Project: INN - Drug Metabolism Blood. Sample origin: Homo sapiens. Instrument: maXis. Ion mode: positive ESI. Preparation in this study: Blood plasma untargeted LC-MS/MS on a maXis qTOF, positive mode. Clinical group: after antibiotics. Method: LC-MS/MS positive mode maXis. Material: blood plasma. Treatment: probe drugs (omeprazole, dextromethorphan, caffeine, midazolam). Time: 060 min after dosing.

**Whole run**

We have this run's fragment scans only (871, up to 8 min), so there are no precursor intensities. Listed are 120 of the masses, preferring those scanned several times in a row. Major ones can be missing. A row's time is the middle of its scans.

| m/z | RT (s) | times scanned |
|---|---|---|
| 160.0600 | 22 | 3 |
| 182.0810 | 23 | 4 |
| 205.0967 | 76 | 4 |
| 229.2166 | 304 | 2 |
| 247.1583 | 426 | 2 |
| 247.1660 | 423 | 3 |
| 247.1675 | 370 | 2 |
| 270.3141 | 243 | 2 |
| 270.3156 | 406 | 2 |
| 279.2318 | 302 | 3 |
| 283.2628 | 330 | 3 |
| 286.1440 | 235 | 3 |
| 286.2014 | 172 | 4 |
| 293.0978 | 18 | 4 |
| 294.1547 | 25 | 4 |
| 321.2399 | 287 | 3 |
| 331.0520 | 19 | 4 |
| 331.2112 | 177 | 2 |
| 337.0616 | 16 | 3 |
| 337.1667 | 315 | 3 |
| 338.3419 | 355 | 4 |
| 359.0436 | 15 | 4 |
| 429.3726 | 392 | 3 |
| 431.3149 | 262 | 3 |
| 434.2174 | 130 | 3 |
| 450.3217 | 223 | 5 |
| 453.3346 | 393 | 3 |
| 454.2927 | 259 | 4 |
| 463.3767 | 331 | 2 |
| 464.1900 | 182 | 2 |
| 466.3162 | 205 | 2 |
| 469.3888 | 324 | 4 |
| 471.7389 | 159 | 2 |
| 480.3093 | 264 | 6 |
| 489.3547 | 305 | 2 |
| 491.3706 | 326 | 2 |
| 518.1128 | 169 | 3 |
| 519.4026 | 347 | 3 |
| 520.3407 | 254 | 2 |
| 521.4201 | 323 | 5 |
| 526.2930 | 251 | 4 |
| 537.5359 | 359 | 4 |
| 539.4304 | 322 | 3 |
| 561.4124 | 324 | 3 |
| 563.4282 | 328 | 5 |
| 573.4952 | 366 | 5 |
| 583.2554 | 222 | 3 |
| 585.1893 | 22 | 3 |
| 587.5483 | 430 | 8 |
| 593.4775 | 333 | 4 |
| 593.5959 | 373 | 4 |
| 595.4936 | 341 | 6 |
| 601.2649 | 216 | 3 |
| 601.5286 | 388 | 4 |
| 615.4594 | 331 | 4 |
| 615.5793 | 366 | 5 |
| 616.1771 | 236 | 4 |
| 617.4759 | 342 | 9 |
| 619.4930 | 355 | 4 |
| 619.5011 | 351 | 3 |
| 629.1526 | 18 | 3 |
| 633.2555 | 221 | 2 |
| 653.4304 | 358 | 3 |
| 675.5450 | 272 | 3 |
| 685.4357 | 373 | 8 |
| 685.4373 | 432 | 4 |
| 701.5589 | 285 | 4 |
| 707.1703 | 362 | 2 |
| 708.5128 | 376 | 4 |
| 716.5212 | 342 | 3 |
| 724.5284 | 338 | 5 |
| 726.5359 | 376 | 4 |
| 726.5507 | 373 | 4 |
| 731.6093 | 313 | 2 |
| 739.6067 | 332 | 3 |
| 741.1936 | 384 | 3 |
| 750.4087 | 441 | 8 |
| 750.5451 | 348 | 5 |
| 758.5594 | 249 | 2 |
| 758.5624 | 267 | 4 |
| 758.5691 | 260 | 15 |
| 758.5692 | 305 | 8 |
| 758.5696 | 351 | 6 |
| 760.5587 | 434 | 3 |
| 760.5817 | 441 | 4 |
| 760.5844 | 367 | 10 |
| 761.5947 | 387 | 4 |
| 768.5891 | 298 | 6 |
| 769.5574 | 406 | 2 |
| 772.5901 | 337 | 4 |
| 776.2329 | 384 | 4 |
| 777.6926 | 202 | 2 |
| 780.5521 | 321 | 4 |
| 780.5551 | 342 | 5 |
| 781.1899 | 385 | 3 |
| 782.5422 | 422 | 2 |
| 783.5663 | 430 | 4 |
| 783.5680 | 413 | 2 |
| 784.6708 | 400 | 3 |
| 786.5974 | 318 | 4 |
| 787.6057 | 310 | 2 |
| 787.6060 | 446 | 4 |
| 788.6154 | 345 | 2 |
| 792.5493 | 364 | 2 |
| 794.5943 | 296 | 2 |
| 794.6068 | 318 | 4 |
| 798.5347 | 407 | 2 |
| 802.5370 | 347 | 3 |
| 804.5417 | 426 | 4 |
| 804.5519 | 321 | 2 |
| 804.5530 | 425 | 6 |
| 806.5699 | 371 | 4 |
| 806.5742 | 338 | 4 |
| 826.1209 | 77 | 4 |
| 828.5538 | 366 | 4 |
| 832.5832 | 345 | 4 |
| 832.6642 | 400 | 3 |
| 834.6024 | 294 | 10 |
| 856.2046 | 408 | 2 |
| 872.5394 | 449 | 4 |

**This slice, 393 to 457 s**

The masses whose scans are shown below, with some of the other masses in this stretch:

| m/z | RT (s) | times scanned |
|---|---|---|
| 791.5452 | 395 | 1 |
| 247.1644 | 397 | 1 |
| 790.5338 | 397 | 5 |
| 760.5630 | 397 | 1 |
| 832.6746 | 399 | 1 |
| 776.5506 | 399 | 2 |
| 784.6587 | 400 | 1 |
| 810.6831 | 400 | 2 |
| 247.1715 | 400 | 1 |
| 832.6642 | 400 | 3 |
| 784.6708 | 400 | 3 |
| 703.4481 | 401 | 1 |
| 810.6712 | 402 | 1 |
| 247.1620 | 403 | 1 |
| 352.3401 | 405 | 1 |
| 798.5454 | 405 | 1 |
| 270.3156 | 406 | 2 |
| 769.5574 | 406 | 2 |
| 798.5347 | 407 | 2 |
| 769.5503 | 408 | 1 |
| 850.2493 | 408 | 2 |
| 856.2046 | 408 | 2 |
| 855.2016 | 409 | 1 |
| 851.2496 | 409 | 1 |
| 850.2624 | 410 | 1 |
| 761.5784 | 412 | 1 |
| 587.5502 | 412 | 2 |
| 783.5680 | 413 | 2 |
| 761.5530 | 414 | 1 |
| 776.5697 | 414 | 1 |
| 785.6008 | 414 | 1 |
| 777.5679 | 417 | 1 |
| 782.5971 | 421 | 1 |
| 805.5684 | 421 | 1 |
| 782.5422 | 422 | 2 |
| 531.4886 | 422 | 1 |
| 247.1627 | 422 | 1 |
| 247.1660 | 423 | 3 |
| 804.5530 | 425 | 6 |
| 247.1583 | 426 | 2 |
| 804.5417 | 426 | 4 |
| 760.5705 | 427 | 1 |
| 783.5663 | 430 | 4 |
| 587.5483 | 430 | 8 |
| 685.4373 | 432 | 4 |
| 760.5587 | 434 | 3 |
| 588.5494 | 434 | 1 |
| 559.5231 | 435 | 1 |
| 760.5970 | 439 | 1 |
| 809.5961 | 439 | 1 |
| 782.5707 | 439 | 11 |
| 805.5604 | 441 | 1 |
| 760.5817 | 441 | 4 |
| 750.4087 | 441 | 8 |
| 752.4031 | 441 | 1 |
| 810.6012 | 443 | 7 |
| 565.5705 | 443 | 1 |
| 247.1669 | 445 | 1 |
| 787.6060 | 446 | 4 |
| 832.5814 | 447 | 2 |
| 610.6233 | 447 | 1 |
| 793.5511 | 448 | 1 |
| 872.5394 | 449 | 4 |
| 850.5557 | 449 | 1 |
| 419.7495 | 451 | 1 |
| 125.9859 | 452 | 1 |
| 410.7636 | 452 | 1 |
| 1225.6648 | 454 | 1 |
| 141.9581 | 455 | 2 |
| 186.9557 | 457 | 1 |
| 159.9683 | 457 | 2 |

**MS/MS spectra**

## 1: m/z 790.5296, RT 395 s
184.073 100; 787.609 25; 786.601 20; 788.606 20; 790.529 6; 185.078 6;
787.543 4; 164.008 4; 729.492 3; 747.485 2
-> Best ion formula, uncertain: C45H77NO8P+.

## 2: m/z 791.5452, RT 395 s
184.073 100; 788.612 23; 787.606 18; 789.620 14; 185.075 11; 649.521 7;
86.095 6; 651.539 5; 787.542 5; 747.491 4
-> Best ion formula, uncertain: C45H77NO8P+.

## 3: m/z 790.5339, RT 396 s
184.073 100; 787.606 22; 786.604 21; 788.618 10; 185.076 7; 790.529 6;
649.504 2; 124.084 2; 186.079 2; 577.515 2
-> Best ion formula, uncertain: C45H77NO8P+.

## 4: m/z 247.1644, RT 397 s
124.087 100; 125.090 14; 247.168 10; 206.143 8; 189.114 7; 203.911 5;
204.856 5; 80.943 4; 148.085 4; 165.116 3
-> Best ion formula, uncertain: C12H19N6+. This scan alone may not settle the call.
Peaks: 247.168 C12H19N6+ precursor; 189.114 C10H13N4+ (C2H6N2 lost); 124.087 C6H10N3+

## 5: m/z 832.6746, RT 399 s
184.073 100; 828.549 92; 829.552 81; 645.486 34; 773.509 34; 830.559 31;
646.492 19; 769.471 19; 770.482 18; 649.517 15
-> A weak lead: PC 39:0, C47H94NO8P, [M+H]+.

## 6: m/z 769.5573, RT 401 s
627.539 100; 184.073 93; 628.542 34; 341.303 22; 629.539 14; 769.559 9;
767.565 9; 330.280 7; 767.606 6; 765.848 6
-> Best ion formula, uncertain: C42H78N2O8P+. This scan alone may not settle the call.
Peaks: 341.303 C21H41O3+; 330.280 C22H36NO+

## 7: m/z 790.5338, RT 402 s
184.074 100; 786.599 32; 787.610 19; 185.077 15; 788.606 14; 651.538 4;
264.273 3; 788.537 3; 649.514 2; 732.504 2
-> Best ion formula, uncertain: C45H77NO8P+.

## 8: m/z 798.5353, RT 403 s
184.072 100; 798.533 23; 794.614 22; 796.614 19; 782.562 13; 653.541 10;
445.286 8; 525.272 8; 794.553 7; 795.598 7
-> Best ion formula, uncertain: C45H78NNaO7P+. Class: Glycerophospholipids. Another ion of the same compound would help confirm this.
Peaks: 798.533 C45H78NNaO7P+ precursor; 525.272 C29H43NaO5P+

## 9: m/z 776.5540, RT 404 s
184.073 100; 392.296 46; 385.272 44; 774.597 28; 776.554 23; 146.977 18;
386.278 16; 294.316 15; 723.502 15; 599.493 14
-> Best ion formula, uncertain: C45H79NO7P+.
Peaks: 776.554 C45H79NO7P+ precursor; 294.316 C20H40N+

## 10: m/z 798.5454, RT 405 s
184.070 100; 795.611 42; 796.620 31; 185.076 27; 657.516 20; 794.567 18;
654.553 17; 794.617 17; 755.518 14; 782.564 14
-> Best ion formula, uncertain: C45H78NNaO7P+. Another ion of the same compound would help confirm this.

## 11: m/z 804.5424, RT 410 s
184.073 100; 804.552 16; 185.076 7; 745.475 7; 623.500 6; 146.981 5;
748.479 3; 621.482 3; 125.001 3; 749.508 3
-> Best ion formula, uncertain: C44H80NNaO8P+. Class: Glycerophospholipids.
Peaks: 804.552 C44H80NNaO8P+ precursor; 745.475 C41H71NaO8P+ (C3H9N lost); 146.981 C2H5NaO4P+

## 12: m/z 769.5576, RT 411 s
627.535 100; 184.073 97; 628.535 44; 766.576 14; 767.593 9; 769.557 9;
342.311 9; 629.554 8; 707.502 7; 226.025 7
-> Best ion formula, uncertain: C42H78N2O8P+. This scan alone may not settle the call.
Peaks: 769.557 C42H78N2O8P+ precursor; 707.502 C41H72O7P+ (CH6N2O lost); 226.025 C9H9NO4P+

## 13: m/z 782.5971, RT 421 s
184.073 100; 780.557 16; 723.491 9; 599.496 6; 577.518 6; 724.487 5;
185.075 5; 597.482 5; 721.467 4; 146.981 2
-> Best ion formula, uncertain: C45H85NO7P+. This scan alone may not settle the call.
Peaks: 597.482 C32H70O7P+; 577.518 C37H69O4+

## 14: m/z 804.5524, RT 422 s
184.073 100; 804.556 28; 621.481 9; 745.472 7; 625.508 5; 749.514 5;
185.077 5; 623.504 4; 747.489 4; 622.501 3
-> Best ion formula, uncertain: C44H80NNaO8P+. Class: Glycerophospholipids.
Peaks: 804.556 C44H80NNaO8P+ precursor; 747.489 C41H73NaO8P+ (C3H7N lost); 745.472 C41H71NaO8P+ (C3H9N lost)

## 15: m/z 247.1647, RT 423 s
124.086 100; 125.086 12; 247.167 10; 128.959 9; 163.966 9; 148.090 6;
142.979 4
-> Ion formula C12H19N6+; adduct and structure open. This scan alone may not settle the call.
Peaks: 247.167 C12H19N6+ precursor; 124.086 C6H10N3+

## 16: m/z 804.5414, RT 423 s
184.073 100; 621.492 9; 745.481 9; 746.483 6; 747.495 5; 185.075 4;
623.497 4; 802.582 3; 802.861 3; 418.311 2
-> Best ion formula, uncertain: C44H80NNaO8P+. Class: Glycerophospholipids.
Peaks: 747.495 C41H73NaO8P+ (C3H7N lost); 745.481 C41H71NaO8P+ (C3H9N lost)

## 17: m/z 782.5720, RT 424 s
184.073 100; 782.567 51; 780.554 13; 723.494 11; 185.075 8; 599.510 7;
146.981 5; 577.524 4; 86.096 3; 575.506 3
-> Best ion formula, uncertain: C44H81NO8P+. Class: Glycerophospholipids.
Peaks: 782.567 C44H81NO8P+ precursor; 723.494 C41H72O8P+ (C3H9N lost); 577.524 C37H69O4+

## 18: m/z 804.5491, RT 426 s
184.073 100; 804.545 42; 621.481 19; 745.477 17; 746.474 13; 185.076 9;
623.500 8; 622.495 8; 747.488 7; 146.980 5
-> Probably PC 38:7, C46H78NO8P, as [M+H]+.
Peaks: 804.545 C46H79NO8P+ precursor; 747.488 C43H72O8P+ (C3H7N lost); 746.474 C42H69NO8P+ (C4H10 lost); 745.477 C43H70O8P+ (C3H9N lost)

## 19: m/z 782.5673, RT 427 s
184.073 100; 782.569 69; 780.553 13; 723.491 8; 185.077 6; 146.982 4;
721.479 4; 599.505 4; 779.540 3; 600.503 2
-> Best ion formula, uncertain: C44H81NO8P+. Class: Glycerophospholipids.
Peaks: 782.569 C44H81NO8P+ precursor; 723.491 C41H72O8P+ (C3H9N lost); 599.505 C39H67O4+

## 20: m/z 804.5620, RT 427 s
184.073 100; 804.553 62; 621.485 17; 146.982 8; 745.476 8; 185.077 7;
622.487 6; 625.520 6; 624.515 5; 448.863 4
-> Ion C46H79NO8P+, likely [M+H]+ of C46H78NO8P; structure open. Class: Glycerophospholipids.
Peaks: 804.553 C46H79NO8P+ precursor; 745.476 C43H70O8P+ (C3H9N lost)

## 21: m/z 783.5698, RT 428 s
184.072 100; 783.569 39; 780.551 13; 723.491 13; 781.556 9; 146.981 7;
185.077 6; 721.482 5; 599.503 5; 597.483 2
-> Best ion formula, uncertain: C42H82NNaO8P+. The selected precursor is its M+1 isotope peak.

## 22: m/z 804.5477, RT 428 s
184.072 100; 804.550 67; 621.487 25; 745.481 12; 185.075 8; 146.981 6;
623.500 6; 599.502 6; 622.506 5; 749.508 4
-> Probably PC 38:7, C46H78NO8P, as [M+H]+.
Peaks: 804.550 C46H79NO8P+ precursor; 745.481 C43H70O8P+ (C3H9N lost)

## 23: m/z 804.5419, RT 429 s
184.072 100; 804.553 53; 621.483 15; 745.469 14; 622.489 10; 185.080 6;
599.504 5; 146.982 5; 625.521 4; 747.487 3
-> Best ion formula, uncertain: C44H80NNaO8P+. Class: Glycerophospholipids.
Peaks: 804.553 C44H80NNaO8P+ precursor; 146.982 C2H5NaO4P+

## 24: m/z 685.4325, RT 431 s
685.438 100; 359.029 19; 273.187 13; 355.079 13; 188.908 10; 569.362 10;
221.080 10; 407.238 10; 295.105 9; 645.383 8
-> Reads as siloxane background ion. This scan alone may not settle the call.

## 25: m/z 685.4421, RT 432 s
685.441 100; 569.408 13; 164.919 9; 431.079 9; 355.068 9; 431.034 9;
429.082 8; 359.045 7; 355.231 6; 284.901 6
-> Reads as siloxane background ion. This scan alone may not settle the call.

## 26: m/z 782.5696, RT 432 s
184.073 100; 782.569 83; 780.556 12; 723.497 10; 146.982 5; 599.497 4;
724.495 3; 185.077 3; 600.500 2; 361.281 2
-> Best ion formula, uncertain: C44H81NO8P+. Class: Glycerophospholipids.
Peaks: 782.569 C44H81NO8P+ precursor; 723.497 C41H72O8P+ (C3H9N lost)

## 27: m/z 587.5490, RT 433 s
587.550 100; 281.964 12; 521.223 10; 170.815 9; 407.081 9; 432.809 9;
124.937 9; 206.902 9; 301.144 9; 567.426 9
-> Best ion formula, uncertain: C36H72N2NaO2+. Another ion of the same compound would help confirm this.

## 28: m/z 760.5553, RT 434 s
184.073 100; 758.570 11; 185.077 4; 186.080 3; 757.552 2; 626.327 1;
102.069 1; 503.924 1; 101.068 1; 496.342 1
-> Best ion formula, uncertain: C40H79N3O8P+.
Ranked candidates for C40H79N3O8P [M+H]+: CCCCCCCCCCCCCCCC(=O)OCC(COP(=O)(O)OCC[N+](C)(C)C)OC(=O)CCCCCCCCCCC1(CCCC)N=N1: 13%; CCCCCCCCCCCCCC(=O)OCC(COP(=O)(O)OCC[N+](C)(C)C)OC(=O)CCCCC1(CCCCCCCCCCCC)N=N1: 6%; CCCCCCCCCCCCCCCC(=O)OCC(COP(=O)(O)OCC[N+](C)(C)C)OC(=O)CCCCC1(CCCCCCCCCC)N=N1: 5%; CCCCCCCCCCCCCC(=O)OCC(COP(=O)(O)OCC[N+](C)(C)C)OC(=O)CCCCCCCCCCCCC1(CCCC)N=N1: 5%; not listed: 71%

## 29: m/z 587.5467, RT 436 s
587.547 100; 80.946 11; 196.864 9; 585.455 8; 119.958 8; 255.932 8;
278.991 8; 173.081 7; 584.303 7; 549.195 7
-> Best ion formula, uncertain: C36H72N2NaO2+. Another ion of the same compound would help confirm this.

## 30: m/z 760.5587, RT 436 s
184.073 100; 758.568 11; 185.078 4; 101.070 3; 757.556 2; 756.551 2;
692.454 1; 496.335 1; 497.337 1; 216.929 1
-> Best ion formula, uncertain: C40H79N3O8P+.
Ranked candidates for C40H79N3O8P [M+H]+: CCCCCCCCCCCCCCCC(=O)OCC(COP(=O)(O)OCC[N+](C)(C)C)OC(=O)CCCCCCCCCCC1(CCCC)N=N1: 13%; CCCCCCCCCCCCCC(=O)OCC(COP(=O)(O)OCC[N+](C)(C)C)OC(=O)CCCCC1(CCCCCCCCCCCC)N=N1: 6%; CCCCCCCCCCCCCCCC(=O)OCC(COP(=O)(O)OCC[N+](C)(C)C)OC(=O)CCCCC1(CCCCCCCCCC)N=N1: 5%; CCCCCCCCCCCCCC(=O)OCC(COP(=O)(O)OCC[N+](C)(C)C)OC(=O)CCCCCCCCCCCCC1(CCCC)N=N1: 5%; not listed: 71%

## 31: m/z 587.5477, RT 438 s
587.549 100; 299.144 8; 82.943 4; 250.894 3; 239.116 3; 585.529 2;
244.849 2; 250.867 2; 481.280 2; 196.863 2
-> Ion formula C36H72N2NaO2+; adduct and structure open. Another ion of the same compound would help confirm this.

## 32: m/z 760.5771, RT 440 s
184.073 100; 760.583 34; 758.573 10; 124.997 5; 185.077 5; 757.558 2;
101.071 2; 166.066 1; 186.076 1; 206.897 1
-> A weak lead: PC 34:1, C42H82NO8P, [M+H]+. This scan alone may not settle the call.

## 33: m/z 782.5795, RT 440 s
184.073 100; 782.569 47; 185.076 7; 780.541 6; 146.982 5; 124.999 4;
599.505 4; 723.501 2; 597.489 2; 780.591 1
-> Best ion formula, uncertain: C44H81NO8P+. Class: Glycerophospholipids.
Peaks: 782.569 C44H81NO8P+ precursor; 124.999 C2H6O4P+

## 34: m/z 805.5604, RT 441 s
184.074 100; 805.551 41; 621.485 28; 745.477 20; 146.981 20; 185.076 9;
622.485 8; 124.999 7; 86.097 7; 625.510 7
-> Best ion formula, uncertain: C46H79NO8P+. The selected precursor is its M+1 isotope peak.

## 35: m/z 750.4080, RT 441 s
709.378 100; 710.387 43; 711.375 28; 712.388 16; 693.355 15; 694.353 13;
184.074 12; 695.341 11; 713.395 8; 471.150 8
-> Tentative formulas, best first: C39H60NO13+, score 0.18. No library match.

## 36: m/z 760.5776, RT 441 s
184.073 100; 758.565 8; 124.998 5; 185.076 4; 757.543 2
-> A weak lead: PC 34:1, C42H82NO8P, [M+H]+. This scan alone may not settle the call.

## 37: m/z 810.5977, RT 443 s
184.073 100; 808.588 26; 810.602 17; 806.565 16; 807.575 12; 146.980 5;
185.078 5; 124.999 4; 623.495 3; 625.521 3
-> Ion C46H85NO8P+, likely [M+H]+ of C46H84NO8P; structure open. Class: Glycerophospholipids.
Peaks: 810.602 C46H85NO8P+ precursor; 124.999 C2H6O4P+

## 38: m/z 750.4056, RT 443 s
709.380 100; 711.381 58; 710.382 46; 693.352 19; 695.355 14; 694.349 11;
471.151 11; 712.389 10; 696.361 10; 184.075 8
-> Tentative formulas, best first: C39H60NO13+, score 0.10. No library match.

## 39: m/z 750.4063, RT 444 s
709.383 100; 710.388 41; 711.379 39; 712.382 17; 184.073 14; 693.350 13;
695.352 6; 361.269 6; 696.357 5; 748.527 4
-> Tentative formulas, best first: C39H60NO13+, score 0.12. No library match.

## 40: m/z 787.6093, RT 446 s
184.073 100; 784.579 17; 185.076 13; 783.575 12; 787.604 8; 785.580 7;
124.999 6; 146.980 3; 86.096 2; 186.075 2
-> Best ion formula, uncertain: C44H85NO8P+. The selected precursor is its M+1 isotope peak.

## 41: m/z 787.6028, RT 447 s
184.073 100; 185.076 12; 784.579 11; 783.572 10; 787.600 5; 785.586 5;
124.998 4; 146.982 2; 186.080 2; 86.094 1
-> Ion formula C44H85NO8P+; adduct and structure open. Class: Glycerophospholipids. The selected precursor is its M+1 isotope peak.

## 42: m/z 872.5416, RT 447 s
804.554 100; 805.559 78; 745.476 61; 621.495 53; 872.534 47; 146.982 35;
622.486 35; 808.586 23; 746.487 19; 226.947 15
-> Best ion formula, uncertain: C47H80NNaO10P+. Another ion of the same compound would help confirm this.

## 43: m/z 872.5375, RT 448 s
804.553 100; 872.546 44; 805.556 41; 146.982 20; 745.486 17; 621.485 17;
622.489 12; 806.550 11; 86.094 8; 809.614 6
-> Best ion formula, uncertain: C47H80NNaO10P+. Another ion of the same compound would help confirm this.
Peaks: 872.546 C47H80NNaO10P+ precursor; 146.982 C2H5NaO4P+

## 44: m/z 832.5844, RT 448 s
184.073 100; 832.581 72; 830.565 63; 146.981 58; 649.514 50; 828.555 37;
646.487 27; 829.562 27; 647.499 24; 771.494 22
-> Ion C48H83NO8P+, likely [M+H]+ of C48H82NO8P; structure open.
Peaks: 832.581 C48H83NO8P+ precursor; 646.487 C35H69NO7P+

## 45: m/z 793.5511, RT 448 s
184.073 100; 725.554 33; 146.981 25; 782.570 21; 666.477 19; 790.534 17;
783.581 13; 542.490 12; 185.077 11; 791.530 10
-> Probably PC 36:7, C44H74NO8P, as [M+NH4]+.

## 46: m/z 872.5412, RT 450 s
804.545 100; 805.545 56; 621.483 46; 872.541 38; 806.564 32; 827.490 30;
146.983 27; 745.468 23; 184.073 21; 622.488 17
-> Best ion formula, uncertain: C47H80NNaO10P+. Another ion of the same compound would help confirm this.
Peaks: 872.541 C47H80NNaO10P+ precursor; 827.490 C45H73NaO10P+ (C2H7N lost)

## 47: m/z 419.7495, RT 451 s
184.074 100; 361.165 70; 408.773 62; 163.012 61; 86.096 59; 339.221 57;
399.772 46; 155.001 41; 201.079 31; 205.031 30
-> Small ions: 86.096 C5H12N+. Formula: undetermined. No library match.

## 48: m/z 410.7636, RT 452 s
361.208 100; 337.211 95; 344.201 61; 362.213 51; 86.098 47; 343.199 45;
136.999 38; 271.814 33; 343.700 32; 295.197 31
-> Small ions: 86.098 C5H12N+. Formula: undetermined. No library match.

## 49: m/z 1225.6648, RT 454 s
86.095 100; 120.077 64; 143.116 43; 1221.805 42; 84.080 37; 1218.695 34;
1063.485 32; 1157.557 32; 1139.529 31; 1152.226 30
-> Small ions: 86.095 C5H12N+, 84.080 C5H10N+. Formula: undetermined. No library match.

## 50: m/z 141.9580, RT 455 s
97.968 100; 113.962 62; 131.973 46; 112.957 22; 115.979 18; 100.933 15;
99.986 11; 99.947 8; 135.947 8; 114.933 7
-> Reads as inorganic or metal-containing ion.

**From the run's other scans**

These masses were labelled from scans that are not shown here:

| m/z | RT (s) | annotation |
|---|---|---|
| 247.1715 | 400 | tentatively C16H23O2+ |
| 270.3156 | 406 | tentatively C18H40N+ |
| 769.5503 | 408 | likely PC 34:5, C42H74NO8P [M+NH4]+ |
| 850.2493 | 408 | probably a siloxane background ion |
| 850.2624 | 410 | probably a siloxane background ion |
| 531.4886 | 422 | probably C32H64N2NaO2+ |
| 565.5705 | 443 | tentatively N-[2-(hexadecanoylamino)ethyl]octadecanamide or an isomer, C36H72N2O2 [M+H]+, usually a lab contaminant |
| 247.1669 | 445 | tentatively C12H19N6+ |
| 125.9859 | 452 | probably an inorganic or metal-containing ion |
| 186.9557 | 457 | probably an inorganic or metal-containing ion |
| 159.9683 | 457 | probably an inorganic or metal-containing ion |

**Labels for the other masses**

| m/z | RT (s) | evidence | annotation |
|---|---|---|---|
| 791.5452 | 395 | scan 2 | perhaps an isotope peak of C45H77NO8P+ |
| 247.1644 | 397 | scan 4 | tentatively C12H19N6+ |
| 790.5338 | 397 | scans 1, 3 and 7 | tentatively C45H77NO8P+ |
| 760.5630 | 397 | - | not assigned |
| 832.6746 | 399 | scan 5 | tentatively PC 39:0, C47H94NO8P [M+H]+ |
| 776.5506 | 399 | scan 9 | tentatively C45H79NO7P+ |
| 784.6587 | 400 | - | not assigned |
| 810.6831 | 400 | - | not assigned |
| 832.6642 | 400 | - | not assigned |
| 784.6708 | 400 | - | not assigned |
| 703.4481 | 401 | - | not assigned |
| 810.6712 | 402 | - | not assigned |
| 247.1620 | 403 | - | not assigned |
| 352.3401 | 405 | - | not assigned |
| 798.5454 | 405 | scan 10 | tentatively C45H78NNaO7P+ |
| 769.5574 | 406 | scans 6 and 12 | tentatively C42H78N2O8P+ |
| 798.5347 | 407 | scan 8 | tentatively C45H78NNaO7P+ |
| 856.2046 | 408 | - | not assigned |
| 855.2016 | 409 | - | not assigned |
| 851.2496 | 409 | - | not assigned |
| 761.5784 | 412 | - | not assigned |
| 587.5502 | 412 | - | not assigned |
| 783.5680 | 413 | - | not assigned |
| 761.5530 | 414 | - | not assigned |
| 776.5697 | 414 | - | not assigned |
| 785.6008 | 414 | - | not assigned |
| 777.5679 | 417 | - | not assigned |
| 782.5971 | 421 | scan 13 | tentatively C45H85NO7P+ |
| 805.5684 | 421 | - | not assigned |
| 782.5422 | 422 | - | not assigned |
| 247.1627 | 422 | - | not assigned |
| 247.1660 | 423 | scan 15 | probably C12H19N6+ |
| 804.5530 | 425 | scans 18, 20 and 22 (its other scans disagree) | likely PC 38:7, C46H78NO8P [M+H]+ |
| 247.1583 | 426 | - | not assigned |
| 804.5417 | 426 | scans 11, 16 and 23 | tentatively C44H80NNaO8P+ |
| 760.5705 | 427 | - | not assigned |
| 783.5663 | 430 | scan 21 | perhaps an isotope peak of C42H82NNaO8P+ |
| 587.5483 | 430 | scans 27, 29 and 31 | tentatively C36H72N2NaO2+ |
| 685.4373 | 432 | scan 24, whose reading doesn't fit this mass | not assigned |
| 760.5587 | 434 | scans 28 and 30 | tentatively C40H79N3O8P+ |
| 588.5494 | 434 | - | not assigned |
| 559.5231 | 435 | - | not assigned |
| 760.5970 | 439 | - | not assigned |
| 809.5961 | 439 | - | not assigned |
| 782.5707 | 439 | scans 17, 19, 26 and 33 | tentatively C44H81NO8P+ |
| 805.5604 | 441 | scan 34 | perhaps an isotope peak of C46H79NO8P+ |
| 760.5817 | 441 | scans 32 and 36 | tentatively PC 34:1, C42H82NO8P [M+H]+ |
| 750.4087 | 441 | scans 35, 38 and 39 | not assigned |
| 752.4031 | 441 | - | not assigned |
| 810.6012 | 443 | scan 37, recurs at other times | probably C46H84NO8P [M+H]+ (perhaps background, or a peak's tail) |
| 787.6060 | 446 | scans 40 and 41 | perhaps an isotope peak of C44H85NO8P+ |
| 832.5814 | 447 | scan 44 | probably C48H82NO8P [M+H]+ |
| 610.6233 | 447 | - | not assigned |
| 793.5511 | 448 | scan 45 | likely PC 36:7, C44H74NO8P [M+NH4]+ |
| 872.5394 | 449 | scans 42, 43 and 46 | tentatively C47H80NNaO10P+ |
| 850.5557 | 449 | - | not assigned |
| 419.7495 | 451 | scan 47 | not assigned |
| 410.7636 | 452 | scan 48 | not assigned |
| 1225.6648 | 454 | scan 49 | not assigned |
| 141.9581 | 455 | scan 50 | probably an inorganic or metal-containing ion |